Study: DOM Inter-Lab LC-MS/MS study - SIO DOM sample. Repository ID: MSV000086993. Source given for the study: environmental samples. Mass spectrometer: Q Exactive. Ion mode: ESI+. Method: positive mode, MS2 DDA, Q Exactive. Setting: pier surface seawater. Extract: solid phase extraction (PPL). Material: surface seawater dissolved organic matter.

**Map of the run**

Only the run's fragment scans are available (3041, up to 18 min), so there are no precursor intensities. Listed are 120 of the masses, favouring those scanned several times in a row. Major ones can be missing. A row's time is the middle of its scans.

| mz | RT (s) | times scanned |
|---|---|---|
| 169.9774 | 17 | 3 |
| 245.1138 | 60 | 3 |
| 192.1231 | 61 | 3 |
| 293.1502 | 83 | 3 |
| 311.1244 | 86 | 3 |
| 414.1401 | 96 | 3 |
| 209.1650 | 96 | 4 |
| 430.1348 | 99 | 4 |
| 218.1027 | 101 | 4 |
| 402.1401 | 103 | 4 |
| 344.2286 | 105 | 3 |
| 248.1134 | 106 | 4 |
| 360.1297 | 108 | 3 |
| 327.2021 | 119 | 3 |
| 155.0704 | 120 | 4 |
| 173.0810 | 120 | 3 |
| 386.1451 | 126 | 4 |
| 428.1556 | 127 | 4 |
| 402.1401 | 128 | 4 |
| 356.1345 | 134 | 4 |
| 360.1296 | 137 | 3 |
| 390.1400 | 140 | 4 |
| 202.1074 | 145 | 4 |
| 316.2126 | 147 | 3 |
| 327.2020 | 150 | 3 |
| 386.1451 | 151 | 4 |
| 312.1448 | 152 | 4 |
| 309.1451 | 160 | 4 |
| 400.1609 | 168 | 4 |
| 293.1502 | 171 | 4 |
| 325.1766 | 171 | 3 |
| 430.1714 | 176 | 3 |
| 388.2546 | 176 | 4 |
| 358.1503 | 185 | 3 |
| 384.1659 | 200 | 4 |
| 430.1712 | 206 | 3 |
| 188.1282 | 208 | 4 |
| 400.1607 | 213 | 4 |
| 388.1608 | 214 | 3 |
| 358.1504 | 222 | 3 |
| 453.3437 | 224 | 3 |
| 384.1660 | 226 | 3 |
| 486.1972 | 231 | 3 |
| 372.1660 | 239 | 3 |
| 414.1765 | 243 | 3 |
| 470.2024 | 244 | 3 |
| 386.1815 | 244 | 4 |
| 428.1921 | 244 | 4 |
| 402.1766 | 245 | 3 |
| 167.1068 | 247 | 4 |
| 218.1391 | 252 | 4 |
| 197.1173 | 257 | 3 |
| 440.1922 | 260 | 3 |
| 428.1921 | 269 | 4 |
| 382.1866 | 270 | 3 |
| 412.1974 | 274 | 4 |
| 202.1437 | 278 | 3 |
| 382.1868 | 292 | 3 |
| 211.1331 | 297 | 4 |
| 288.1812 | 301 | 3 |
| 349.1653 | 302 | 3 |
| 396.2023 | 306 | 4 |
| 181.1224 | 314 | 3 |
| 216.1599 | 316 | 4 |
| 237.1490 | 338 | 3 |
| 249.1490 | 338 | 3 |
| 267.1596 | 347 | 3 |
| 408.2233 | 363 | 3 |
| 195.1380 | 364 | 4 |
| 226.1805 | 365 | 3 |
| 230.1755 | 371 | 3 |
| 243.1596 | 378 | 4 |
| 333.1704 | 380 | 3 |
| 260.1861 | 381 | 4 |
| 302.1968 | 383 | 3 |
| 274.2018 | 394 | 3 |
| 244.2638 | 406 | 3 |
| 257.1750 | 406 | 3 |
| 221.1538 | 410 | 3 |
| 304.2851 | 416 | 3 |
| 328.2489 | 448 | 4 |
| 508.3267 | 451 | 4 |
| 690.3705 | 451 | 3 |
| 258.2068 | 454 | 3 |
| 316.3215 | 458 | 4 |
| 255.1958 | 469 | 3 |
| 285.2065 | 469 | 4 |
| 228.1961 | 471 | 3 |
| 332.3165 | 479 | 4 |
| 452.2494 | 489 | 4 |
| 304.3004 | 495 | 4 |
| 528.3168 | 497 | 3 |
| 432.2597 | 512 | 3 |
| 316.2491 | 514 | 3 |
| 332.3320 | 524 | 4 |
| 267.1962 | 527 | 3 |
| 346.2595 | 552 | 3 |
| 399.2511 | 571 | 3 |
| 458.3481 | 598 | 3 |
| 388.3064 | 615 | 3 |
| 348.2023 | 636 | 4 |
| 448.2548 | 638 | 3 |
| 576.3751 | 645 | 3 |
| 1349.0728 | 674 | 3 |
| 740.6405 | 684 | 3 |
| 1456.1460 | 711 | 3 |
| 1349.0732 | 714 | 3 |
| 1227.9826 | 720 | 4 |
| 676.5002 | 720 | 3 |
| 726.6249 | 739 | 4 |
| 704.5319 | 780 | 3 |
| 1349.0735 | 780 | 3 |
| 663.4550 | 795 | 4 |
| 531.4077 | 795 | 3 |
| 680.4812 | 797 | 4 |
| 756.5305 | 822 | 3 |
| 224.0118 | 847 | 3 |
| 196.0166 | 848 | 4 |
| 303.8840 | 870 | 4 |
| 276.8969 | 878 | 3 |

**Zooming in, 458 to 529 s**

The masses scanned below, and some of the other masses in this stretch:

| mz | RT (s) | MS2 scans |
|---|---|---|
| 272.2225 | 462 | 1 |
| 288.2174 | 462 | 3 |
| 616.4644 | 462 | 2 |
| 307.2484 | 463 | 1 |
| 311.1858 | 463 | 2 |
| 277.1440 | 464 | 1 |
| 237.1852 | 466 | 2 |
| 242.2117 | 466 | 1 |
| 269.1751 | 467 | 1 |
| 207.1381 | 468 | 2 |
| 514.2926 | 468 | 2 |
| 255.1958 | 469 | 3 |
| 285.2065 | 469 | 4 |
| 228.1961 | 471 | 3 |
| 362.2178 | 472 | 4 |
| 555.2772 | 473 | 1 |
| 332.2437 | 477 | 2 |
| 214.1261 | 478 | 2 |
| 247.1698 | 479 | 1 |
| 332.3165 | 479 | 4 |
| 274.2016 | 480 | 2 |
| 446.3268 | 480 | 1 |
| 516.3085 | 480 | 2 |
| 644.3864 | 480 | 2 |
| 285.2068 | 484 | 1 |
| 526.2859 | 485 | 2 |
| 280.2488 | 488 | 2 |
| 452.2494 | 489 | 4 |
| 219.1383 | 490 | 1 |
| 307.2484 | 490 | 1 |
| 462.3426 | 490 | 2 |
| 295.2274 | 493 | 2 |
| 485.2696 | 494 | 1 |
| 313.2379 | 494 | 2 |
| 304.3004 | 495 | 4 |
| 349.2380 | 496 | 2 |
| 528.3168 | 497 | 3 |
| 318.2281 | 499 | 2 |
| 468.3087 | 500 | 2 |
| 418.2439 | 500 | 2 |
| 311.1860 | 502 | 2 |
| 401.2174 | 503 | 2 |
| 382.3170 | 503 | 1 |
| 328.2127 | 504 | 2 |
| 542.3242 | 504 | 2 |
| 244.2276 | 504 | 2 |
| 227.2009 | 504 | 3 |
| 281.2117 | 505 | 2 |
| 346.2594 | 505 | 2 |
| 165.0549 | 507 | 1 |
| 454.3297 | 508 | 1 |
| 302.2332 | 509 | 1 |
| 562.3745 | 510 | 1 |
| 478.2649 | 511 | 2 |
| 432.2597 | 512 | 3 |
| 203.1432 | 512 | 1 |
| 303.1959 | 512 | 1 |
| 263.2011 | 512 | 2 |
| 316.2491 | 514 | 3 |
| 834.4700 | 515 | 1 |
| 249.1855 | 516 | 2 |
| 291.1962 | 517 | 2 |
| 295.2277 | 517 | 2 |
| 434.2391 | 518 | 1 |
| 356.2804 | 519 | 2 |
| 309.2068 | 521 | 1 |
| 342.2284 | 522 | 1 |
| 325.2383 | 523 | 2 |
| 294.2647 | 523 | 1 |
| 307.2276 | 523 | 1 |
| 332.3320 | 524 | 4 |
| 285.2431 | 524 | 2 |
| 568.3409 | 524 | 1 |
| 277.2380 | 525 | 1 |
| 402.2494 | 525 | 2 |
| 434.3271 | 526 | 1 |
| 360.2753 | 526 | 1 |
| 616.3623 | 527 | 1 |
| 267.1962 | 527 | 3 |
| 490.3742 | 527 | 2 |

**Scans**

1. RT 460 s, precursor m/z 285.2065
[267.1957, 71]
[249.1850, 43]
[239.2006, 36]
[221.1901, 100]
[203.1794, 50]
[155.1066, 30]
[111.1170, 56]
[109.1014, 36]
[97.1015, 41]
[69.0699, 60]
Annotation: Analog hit: Dodecanedioic acid | O=C(O)CCCCCCCCCCC(=O)O | [M+H]+ | delta +54.0470 | +C4H6. 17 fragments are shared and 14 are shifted. Likely C16H28O4, observed as [M+H]+. Treat the relationship as a lead only.
Assigned peaks: 267.1957 C16H27O3+ (H2O lost); 249.1850 C16H25O2+ (2 H2O lost); 239.2006 C15H27O2+ (CH2O2 lost); 221.1901 C15H25O+ (CH2O2 + H2O lost); 203.1794 C15H23+; 155.1066 C9H15O2+ (C7H14O2 lost); 111.1170 C8H15+ (C8H14O4 lost); 109.1014 C8H13+ (C8H16O4 lost); 97.1015 C7H13+ (C9H16O4 lost); 69.0699 C5H9+

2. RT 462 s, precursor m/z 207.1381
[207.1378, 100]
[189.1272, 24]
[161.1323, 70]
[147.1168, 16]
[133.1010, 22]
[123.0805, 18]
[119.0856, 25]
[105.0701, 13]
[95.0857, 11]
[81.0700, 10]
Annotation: Ion formula C13H19O2+; adduct and structure open.
Assigned peaks: 207.1378 C13H19O2+ (precursor); 189.1272 C13H17O+ (H2O lost); 161.1323 C12H17+ (CH2O2 lost); 147.1168 C11H15+ (C2H4O2 lost); 133.1010 C10H13+ (C3H6O2 lost); 119.0856 C9H11+ (C4H8O2 lost); 105.0701 C8H9+ (C5H10O2 lost); 95.0857 C7H11+ (C6H8O2 lost); 81.0700 C6H9+ (C7H10O2 lost)

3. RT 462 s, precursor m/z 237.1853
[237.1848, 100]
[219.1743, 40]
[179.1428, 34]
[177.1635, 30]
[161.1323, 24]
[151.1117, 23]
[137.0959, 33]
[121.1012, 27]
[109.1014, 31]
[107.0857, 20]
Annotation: Ion formula C15H25O2+; adduct and structure open.
Assigned peaks: 237.1848 C15H25O2+ (precursor); 219.1743 C15H23O+ (H2O lost); 179.1428 C12H19O+ (C3H6O lost); 177.1635 C13H21+ (C2H4O2 lost); 161.1323 C12H17+ (C3H8O2 lost); 151.1117 C10H15O+ (C5H10O lost); 137.0959 C9H13O+ (C6H12O lost); 109.1014 C8H13+ (C7H12O2 lost); 107.0857 C8H11+ (C7H14O2 lost)

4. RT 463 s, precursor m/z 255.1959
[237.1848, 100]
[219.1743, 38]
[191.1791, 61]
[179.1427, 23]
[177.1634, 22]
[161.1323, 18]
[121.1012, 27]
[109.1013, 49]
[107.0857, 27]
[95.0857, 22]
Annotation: Ion formula C15H27O3+; adduct and structure open.
Assigned peaks: 237.1848 C15H25O2+ (H2O lost); 219.1743 C15H23O+ (2 H2O lost); 191.1791 C14H23+ (CH2O2 + H2O lost); 179.1427 C12H19O+ (C3H8O2 lost); 177.1634 C13H21+ (C2H6O3 lost); 161.1323 C12H17+; 109.1013 C8H13+ (C7H14O3 lost); 107.0857 C8H11+ (C7H16O3 lost); 95.0857 C7H11+ (C8H16O3 lost)

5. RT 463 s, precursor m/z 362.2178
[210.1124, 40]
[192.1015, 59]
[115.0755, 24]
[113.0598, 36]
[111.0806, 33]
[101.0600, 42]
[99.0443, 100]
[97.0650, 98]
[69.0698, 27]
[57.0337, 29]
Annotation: Ion formula C17H32NO7+; adduct and structure open.
Assigned peaks: 192.1015 C11H14NO2+; 115.0755 C6H11O2+; 113.0598 C6H9O2+; 111.0806 C7H11O+; 101.0600 C5H9O2+; 99.0443 C5H7O2+; 97.0650 C6H9O+; 69.0698 C5H9+; 57.0337 C3H5O+

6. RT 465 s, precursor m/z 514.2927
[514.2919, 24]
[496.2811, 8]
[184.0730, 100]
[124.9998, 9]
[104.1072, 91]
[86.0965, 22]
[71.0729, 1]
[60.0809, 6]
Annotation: Lipid: LPC 18:5 (C26H44NO7P, [M+H]+).
Assigned peaks: 514.2919 C26H45NO7P+ (precursor); 496.2811 C26H43NO6P+ (H2O lost); 184.0730 C5H15NO4P+; 124.9998 C2H6O4P+; 104.1072 C5H14NO+; 86.0965 C5H12N+; 60.0809 C3H10N+

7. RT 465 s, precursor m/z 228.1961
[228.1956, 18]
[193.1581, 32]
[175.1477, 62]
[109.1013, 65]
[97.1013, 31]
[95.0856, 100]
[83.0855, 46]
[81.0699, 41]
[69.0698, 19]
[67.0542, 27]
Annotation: Ion formula C13H26NO2+; adduct and structure open. Class: Fatty Acyls.
Assigned peaks: 228.1956 C13H26NO2+ (precursor); 193.1581 C13H21O+ (H2O + NH3 lost); 175.1477 C13H19+ (2 H2O + NH3 lost); 109.1013 C8H13+ (C5H13NO2 lost); 97.1013 C7H13+ (C6H13NO2 lost); 95.0856 C7H11+ (C6H15NO2 lost); 83.0855 C6H11+ (C7H15NO2 lost); 81.0699 C6H9+ (C7H17NO2 lost); 69.0698 C5H9+ (C8H17NO2 lost); 67.0542 C5H7+ (C8H19NO2 lost)

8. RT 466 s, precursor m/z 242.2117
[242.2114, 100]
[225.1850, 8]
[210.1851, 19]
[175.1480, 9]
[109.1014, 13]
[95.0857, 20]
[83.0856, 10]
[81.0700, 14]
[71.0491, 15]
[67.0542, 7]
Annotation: Ion formula C14H28NO2+; adduct and structure open.
Assigned peaks: 242.2114 C14H28NO2+ (precursor); 225.1850 C14H25O2+ (NH3 lost); 210.1851 C13H24NO+ (CH4O lost); 175.1480 C13H19+; 109.1014 C8H13+ (C6H15NO2 lost); 95.0857 C7H11+ (C7H17NO2 lost); 83.0856 C6H11+ (C8H17NO2 lost); 81.0700 C6H9+ (C8H19NO2 lost); 71.0491 C4H7O+ (C10H21NO lost); 67.0542 C5H7+ (C9H21NO2 lost)

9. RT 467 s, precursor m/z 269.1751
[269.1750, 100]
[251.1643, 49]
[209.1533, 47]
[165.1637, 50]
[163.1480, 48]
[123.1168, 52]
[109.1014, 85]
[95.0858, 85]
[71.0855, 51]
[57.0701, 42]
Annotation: Ion formula C15H25O4+; adduct and structure open.
Assigned peaks: 269.1750 C15H25O4+ (precursor); 251.1643 C15H23O3+ (H2O lost); 209.1533 C13H21O2+ (C2H4O2 lost); 165.1637 C12H21+ (C3H4O4 lost); 163.1480 C12H19+ (C3H6O4 lost); 123.1168 C9H15+ (C6H10O4 lost); 109.1014 C8H13+ (C7H12O4 lost); 95.0858 C7H11+ (C8H14O4 lost); 71.0855 C5H11+ (C10H14O4 lost); 57.0701 C4H9+

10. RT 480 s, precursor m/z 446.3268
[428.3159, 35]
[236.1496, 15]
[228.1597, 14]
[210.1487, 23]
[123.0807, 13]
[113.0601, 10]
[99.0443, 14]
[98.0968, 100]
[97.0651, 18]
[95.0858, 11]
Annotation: Ion formula C27H44NO4+; adduct and structure open.
Assigned peaks: 428.3159 C27H42NO3+ (H2O lost); 228.1597 C12H22NO3+; 210.1487 C12H20NO2+; 113.0601 C6H9O2+; 99.0443 C5H7O2+; 98.0968 C6H12N+; 97.0651 C6H9O+; 95.0858 C7H11+

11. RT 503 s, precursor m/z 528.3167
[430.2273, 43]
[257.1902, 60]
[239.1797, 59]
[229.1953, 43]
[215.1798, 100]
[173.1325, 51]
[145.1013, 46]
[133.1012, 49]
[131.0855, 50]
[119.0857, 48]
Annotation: Best ion formula, uncertain: C27H46NO9+.
Assigned peaks: 257.1902 C18H25O+; 239.1797 C18H23+; 229.1953 C17H25+; 215.1798 C16H23+; 173.1325 C13H17+; 145.1013 C11H13+; 133.1012 C10H13+; 131.0855 C10H11+; 119.0857 C9H11+

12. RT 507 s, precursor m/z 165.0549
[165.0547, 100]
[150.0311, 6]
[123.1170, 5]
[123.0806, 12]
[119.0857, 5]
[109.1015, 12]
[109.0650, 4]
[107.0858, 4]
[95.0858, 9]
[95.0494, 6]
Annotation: Ion formula C9H9O3+; adduct and structure open.

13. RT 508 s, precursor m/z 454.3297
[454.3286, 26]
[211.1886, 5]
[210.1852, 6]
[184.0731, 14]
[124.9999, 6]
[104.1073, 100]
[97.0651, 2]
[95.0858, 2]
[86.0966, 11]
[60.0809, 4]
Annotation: Probably LPC O-14:0, C22H48NO6P, as [M+H]+.
Assigned peaks: 454.3286 C22H49NO6P+ (precursor); 210.1852 C13H24NO+; 184.0731 C5H15NO4P+; 124.9999 C2H6O4P+; 104.1073 C5H14NO+; 86.0966 C5H12N+

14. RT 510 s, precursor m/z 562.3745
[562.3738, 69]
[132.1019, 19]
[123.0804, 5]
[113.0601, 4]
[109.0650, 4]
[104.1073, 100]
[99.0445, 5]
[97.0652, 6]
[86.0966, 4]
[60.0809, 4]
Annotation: Tentatively LDGCC 22:6, CCC=CCC=CCC=CCC=CCC=CCC=CCCC(=O)OCC(O)COC(OCC[N+](C)(C)C)C(=O)[O-] or a related isomer (C32H51NO7, [M+H]+).
Assigned peaks: 562.3738 C32H52NO7+ (precursor); 132.1019 C6H14NO2+; 104.1073 C5H14NO+; 99.0445 C5H7O2+; 97.0652 C6H9O+; 86.0966 C5H12N+; 60.0809 C3H10N+

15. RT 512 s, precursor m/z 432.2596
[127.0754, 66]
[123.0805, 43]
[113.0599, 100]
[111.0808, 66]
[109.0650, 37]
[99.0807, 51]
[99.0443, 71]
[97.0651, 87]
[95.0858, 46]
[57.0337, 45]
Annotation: C21H38NO8+; most likely C21H34O8 as [M+NH4]+. No structure assigned.
Assigned peaks: 127.0754 C7H11O2+; 113.0599 C6H9O2+; 111.0808 C7H11O+; 109.0650 C7H9O+; 99.0807 C6H11O+; 99.0443 C5H7O2+; 97.0651 C6H9O+; 95.0858 C7H11+; 57.0337 C3H5O+

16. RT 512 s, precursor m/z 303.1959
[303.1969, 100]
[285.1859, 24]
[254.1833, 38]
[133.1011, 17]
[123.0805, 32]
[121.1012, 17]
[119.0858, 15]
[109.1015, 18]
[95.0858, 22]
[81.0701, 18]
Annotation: Ion formula C19H27O3+; adduct and structure open.
Assigned peaks: 303.1969 C19H27O3+ (precursor); 285.1859 C19H25O2+ (H2O lost); 133.1011 C10H13+ (C9H14O3 lost); 119.0858 C9H11+ (C10H16O3 lost); 109.1015 C8H13+ (C11H14O3 lost); 95.0858 C7H11+; 81.0701 C6H9+

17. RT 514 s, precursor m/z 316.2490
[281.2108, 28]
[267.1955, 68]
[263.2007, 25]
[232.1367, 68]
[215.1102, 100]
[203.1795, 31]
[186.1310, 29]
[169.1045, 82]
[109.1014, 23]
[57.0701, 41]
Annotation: C17H34NO4+; most likely C17H30O4 as [M+NH4]+. No structure assigned.
Assigned peaks: 281.2108 C17H29O3+ (H2O + NH3 lost); 267.1955 C16H27O3+; 263.2007 C17H27O2+ (2 H2O + NH3 lost); 203.1795 C15H23+; 109.1014 C8H13+; 57.0701 C4H9+

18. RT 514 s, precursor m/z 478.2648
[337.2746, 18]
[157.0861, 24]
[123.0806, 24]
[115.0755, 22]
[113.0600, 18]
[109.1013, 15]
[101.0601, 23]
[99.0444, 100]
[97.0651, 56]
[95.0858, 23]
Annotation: Ranked ion formulas (unconfirmed): C22H40NO10+ 0.79. Under C22H40NO10+: assigned ions: 337.2746 C21H37O3+, 157.0861 C8H13O3+, 115.0755 C6H11O2+, 113.0600 C6H9O2+, 109.1013 C8H13+, 101.0601 C5H9O2+, 99.0444 C5H7O2+, 97.0651 C6H9O+, 95.0858 C7H11+.

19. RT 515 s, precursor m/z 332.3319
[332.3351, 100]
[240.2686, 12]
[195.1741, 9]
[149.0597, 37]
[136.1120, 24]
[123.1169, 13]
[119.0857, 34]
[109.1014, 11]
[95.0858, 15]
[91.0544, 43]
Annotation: By mass alone: 136.1120 C9H14N+, 123.1169 C9H15+, 119.0857 C9H11+, 109.1014 C8H13+, 95.0858 C7H11+, 91.0544 C7H7+.

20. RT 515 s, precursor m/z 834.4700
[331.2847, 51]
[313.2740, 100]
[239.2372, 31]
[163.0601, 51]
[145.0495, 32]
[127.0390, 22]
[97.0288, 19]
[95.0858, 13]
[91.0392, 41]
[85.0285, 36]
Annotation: C37H72NO19+; most likely C37H68O19 as [M+NH4]+. No structure assigned. Class: Glycerolipids.
Assigned peaks: 331.2847 C19H39O4+; 313.2740 C19H37O3+; 239.2372 C16H31O+; 163.0601 C6H11O5+; 145.0495 C6H9O4+; 127.0390 C6H7O3+; 97.0288 C5H5O2+; 95.0858 C7H11+; 91.0392 C3H7O3+; 85.0285 C4H5O2+

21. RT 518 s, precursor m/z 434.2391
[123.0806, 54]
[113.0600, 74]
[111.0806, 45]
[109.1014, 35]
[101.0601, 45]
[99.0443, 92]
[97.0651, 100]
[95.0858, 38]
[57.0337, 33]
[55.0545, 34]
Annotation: Best ion formula, uncertain: C20H36NO9+.
Assigned peaks: 113.0600 C6H9O2+; 111.0806 C7H11O+; 109.1014 C8H13+; 101.0601 C5H9O2+; 99.0443 C5H7O2+; 97.0651 C6H9O+; 95.0858 C7H11+; 57.0337 C3H5O+; 55.0545 C4H7+

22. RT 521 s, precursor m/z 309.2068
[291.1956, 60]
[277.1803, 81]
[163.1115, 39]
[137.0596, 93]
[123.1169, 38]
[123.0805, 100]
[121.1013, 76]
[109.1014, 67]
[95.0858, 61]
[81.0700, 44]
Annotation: Ion formula C18H29O4+; adduct and structure open.
Assigned peaks: 291.1956 C18H27O3+ (H2O lost); 277.1803 C17H25O3+ (CH4O lost); 163.1115 C11H15O+ (C7H14O3 lost); 137.0596 C8H9O2+ (C10H20O2 lost); 123.1169 C9H15+ (C9H14O4 lost); 109.1014 C8H13+; 95.0858 C7H11+; 81.0700 C6H9+

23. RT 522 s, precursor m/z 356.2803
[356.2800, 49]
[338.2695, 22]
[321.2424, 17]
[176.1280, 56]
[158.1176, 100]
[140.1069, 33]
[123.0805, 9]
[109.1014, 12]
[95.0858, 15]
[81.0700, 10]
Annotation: Ion formula C20H38NO4+; adduct and structure open.
Assigned peaks: 356.2800 C20H38NO4+ (precursor); 338.2695 C20H36NO3+ (H2O lost); 321.2424 C20H33O3+ (H2O + NH3 lost); 176.1280 C8H18NO3+ (C12H20O lost); 158.1176 C8H16NO2+ (C12H22O2 lost); 140.1069 C8H14NO+; 109.1014 C8H13+; 95.0858 C7H11+; 81.0700 C6H9+

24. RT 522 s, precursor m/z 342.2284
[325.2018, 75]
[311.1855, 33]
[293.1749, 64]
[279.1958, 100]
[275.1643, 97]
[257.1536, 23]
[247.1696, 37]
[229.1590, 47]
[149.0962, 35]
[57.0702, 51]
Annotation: C18H32NO5+; most likely C18H28O5 as [M+NH4]+. No structure assigned.
Assigned peaks: 325.2018 C18H29O5+ (NH3 lost); 311.1855 C17H27O5+ (CH5N lost); 293.1749 C17H25O4+; 279.1958 C17H27O3+ (CH5NO2 lost); 275.1643 C17H23O3+; 257.1536 C17H21O2+; 247.1696 C16H23O2+; 229.1590 C16H21O+; 149.0962 C10H13O+ (C8H19NO4 lost); 57.0702 C4H9+

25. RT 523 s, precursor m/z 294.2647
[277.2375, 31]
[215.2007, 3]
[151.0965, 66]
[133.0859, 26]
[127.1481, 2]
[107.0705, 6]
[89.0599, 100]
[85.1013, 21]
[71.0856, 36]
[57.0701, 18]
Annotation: Tentatively 2-[2-(2-nonoxyethoxy)ethoxy]ethanol, CCCCCCCCCOCCOCCOCCO (C15H32O4, [M+NH4]+).
Structure candidates for C15H32O4 [M+NH4]+, most likely first: 0.52 2-[2-(2-nonoxyethoxy)ethoxy]ethanol, CCCCCCCCCOCCOCCOCCO; 0.03 2-[2-[2-(7-methyloctoxy)ethoxy]ethoxy]ethanol, CC(C)CCCCCCOCCOCCOCCO; 0.45 something else
Assigned peaks: 277.2375 C15H33O4+ (NH3 lost); 151.0965 C6H15O4+ (C9H21N lost); 107.0705 C4H11O3+ (C11H25NO lost); 85.1013 C6H13+; 71.0856 C5H11+; 57.0701 C4H9+

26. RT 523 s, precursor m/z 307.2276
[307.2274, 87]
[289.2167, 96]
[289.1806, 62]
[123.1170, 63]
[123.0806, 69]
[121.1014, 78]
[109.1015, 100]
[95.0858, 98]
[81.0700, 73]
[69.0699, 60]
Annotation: Ion formula C19H31O3+; adduct and structure open.
Assigned peaks: 307.2274 C19H31O3+ (precursor); 289.2167 C19H29O2+ (H2O lost); 123.1170 C9H15+ (C10H16O3 lost); 109.1015 C8H13+ (C11H18O3 lost); 95.0858 C7H11+; 81.0700 C6H9+; 69.0699 C5H9+

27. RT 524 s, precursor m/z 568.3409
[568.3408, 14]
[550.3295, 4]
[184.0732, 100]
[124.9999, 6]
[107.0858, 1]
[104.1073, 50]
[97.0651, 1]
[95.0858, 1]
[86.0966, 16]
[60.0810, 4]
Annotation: [M+H]+ of LPC 22:6, C30H50NO7P (rule-based lipid annotation).
Assigned peaks: 568.3408 C30H51NO7P+ (precursor); 184.0732 C5H15NO4P+; 124.9999 C2H6O4P+; 104.1073 C5H14NO+; 86.0966 C5H12N+; 60.0810 C3H10N+

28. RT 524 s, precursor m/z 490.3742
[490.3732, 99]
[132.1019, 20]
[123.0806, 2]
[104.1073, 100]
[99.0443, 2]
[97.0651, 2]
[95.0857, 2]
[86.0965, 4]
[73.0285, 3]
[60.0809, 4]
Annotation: Likely LDGCC 16:0, CCCCCCCCCCCCCCCC(=O)OCC(O)COC(OCC[N+](C)(C)C)C(=O)[O-] or a close isomer (C26H51NO7, [M+H]+).
Assigned peaks: 490.3732 C26H52NO7+ (precursor); 132.1019 C6H14NO2+; 104.1073 C5H14NO+; 86.0965 C5H12N+

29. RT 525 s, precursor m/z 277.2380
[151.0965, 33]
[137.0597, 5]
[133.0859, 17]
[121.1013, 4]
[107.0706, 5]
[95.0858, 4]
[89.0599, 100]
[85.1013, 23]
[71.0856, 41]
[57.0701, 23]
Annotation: Elutes with scan 25, and the two masses fit one molecule, C15H32O4, as [M+NH4]+ there and [M+H]+ here. Tentatively 2-[2-(2-nonoxyethoxy)ethoxy]ethanol, CCCCCCCCCOCCOCCOCCO (C15H32O4, [M+H]+).
Structure candidates for C15H32O4 [M+H]+, most likely first: 0.62 2-[2-(2-nonoxyethoxy)ethoxy]ethanol, CCCCCCCCCOCCOCCOCCO; 0.38 something else
Assigned peaks: 151.0965 C6H15O4+ (C9H18 lost); 107.0706 C4H11O3+ (C11H22O lost); 95.0858 C7H11+; 85.1013 C6H13+ (C9H20O4 lost); 71.0856 C5H11+; 57.0701 C4H9+

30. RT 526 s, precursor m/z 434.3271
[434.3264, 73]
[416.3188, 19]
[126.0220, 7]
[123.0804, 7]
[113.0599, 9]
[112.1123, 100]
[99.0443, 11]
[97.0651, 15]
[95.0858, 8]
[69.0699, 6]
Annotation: Ion formula C26H44NO4+; adduct and structure open.
Assigned peaks: 434.3264 C26H44NO4+ (precursor); 113.0599 C6H9O2+; 112.1123 C7H14N+; 99.0443 C5H7O2+; 97.0651 C6H9O+; 95.0858 C7H11+; 69.0699 C5H9+

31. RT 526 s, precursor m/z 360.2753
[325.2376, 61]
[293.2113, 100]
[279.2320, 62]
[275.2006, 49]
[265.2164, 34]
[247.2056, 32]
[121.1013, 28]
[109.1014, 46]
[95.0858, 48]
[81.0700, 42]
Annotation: Ion formula C19H38NO5+; adduct and structure open.
Assigned peaks: 325.2376 C19H33O4+ (H2O + NH3 lost); 293.2113 C18H29O3+; 279.2320 C18H31O2+; 275.2006 C18H27O2+; 265.2164 C17H29O2+; 247.2056 C17H27O+; 109.1014 C8H13+; 95.0858 C7H11+; 81.0700 C6H9+

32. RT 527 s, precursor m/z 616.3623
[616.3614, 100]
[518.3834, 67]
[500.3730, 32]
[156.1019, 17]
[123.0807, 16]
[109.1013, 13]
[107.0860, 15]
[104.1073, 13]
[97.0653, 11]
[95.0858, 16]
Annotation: Mass differences fit H3PO4 to 518.3834. By mass alone: 156.1019 C8H14NO2+, 109.1013 C8H13+, 107.0860 C8H11+, 104.1073 C5H14NO+, 97.0653 C6H9O+, 95.0858 C7H11+.

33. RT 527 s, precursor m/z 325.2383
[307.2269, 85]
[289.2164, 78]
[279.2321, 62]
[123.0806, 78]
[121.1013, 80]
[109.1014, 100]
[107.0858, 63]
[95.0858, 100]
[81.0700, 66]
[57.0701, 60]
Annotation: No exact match. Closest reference: 8-hydroxy-8-(3-octyloxiran-2-yl)octanoic acid, CCCCCCCCC1OC1C(O)CCCCCCC(=O)O ([M+H-H2O]+ 297.2424), shifted by +27.9949 (+CO). (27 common, 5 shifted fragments) Ion formula C19H33O4+. The formula is firmer than the structure.
Assigned peaks: 307.2269 C19H31O3+ (H2O lost); 289.2164 C19H29O2+ (2 H2O lost); 279.2321 C18H31O2+ (CH2O2 lost); 109.1014 C8H13+; 107.0858 C8H11+; 95.0858 C7H11+; 81.0700 C6H9+; 57.0701 C4H9+

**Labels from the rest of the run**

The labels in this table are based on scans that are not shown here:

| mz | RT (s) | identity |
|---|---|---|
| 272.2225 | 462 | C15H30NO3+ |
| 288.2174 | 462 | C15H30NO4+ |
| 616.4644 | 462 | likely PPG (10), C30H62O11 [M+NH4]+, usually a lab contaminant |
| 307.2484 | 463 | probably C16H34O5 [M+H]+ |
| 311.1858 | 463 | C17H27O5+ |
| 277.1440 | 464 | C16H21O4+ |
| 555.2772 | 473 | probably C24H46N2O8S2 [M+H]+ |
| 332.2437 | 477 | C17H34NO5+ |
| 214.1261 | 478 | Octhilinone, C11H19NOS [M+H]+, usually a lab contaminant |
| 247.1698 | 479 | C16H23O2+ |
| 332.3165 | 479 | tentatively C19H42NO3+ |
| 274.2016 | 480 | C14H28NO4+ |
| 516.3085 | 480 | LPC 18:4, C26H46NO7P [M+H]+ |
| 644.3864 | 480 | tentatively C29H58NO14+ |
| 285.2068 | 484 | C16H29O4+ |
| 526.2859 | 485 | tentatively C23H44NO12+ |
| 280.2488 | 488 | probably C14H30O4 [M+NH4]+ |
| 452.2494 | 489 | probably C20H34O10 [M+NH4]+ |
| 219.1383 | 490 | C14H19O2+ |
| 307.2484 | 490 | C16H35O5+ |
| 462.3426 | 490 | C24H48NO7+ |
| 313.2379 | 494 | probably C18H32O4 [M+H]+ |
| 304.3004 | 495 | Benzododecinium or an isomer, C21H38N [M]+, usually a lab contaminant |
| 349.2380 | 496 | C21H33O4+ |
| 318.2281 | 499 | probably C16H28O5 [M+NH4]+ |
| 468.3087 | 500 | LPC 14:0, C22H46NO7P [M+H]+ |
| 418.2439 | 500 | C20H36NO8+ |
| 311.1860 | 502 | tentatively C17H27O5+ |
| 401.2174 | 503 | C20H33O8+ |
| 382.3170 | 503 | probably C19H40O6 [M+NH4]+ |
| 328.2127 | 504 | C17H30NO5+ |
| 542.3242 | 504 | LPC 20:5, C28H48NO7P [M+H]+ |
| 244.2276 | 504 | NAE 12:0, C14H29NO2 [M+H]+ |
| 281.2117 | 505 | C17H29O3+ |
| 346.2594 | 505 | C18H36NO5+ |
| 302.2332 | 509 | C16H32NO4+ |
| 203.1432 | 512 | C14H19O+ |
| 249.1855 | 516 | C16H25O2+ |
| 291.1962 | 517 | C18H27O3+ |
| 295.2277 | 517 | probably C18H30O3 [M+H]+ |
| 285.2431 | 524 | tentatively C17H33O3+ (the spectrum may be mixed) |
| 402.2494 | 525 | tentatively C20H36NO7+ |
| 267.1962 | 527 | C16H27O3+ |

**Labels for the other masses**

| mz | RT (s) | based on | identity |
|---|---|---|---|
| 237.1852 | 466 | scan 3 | C15H25O2+ |
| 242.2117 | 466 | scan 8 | C14H28NO2+ |
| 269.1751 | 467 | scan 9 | C15H25O4+ |
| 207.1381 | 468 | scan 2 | C13H19O2+ |
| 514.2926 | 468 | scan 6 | LPC 18:5, C26H44NO7P [M+H]+ |
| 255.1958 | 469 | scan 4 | C15H27O3+ |
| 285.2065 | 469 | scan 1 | probably C16H28O4 [M+H]+ |
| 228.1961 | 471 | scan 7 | C13H26NO2+ |
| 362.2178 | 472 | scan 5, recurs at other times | C17H32NO7+ (perhaps background, or a peak's tail) |
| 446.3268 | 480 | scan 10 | C27H44NO4+ |
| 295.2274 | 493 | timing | probably [M+H-H2O]+ of the molecule that gives 313.2379 (C18H32O4) |
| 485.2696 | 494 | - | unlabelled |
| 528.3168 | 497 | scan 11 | tentatively C27H46NO9+ |
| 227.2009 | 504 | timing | probably [M+H-NH3]+ of the molecule that gives 244.2276 (NAE 12:0) |
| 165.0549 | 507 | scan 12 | probably C9H9O3+ |
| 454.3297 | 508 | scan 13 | likely LPC O-14:0, C22H48NO6P [M+H]+ |
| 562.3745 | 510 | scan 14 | tentatively LDGCC 22:6 or an isomer, C32H51NO7 [M+H]+ |
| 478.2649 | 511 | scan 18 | unlabelled |
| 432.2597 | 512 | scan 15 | probably C21H34O8 [M+NH4]+ |
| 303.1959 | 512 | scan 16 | C19H27O3+ |
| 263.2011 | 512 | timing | probably [M+H-2H2O]+ of the molecule that gives 316.2491 (C17H30O4) |
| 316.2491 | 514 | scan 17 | probably C17H30O4 [M+NH4]+ |
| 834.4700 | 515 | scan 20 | probably C37H68O19 [M+NH4]+ |
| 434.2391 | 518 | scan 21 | tentatively C20H36NO9+ |
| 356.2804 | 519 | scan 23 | C20H38NO4+ |
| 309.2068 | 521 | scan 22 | C18H29O4+ |
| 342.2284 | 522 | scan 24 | probably C18H28O5 [M+NH4]+ |
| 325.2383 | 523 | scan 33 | C19H33O4+ |
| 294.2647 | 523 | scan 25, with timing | probably [M+NH4]+ of the molecule that gives 277.2380 (tentatively 2-[2-(2-nonoxyethoxy)ethoxy]ethanol), usually a lab contaminant |
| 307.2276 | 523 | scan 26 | C19H31O3+ |
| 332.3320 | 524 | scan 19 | unlabelled |
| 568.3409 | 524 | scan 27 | LPC 22:6, C30H50NO7P [M+H]+ |
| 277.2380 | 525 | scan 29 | tentatively 2-[2-(2-nonoxyethoxy)ethoxy]ethanol, C15H32O4 [M+H]+, usually a lab contaminant |
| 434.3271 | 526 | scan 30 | C26H44NO4+ |
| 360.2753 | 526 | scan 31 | C19H38NO5+ |
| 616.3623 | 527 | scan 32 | unlabelled |
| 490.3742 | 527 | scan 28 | likely LDGCC 16:0 or an isomer, C26H51NO7 [M+H]+ |

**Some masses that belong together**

- At 494 s, 2 masses probably come from one molecule, C18H32O4: 313.2379 [M+H]+ and 295.2274 [M+H-H2O]+.
- At 504 s, 2 masses probably come from one molecule, NAE 12:0 (C14H29NO2): 244.2276 [M+H]+ and 227.2009 [M+H-NH3]+.
- At 514 s, 2 masses probably come from one molecule, C17H30O4: 316.2491 [M+NH4]+ and 263.2011 [M+H-2H2O]+.
- At 525 s, 2 masses probably come from one molecule, tentatively 2-[2-(2-nonoxyethoxy)ethoxy]ethanol (C15H32O4), usually a lab contaminant: 277.2380 [M+H]+ and 294.2647 [M+NH4]+.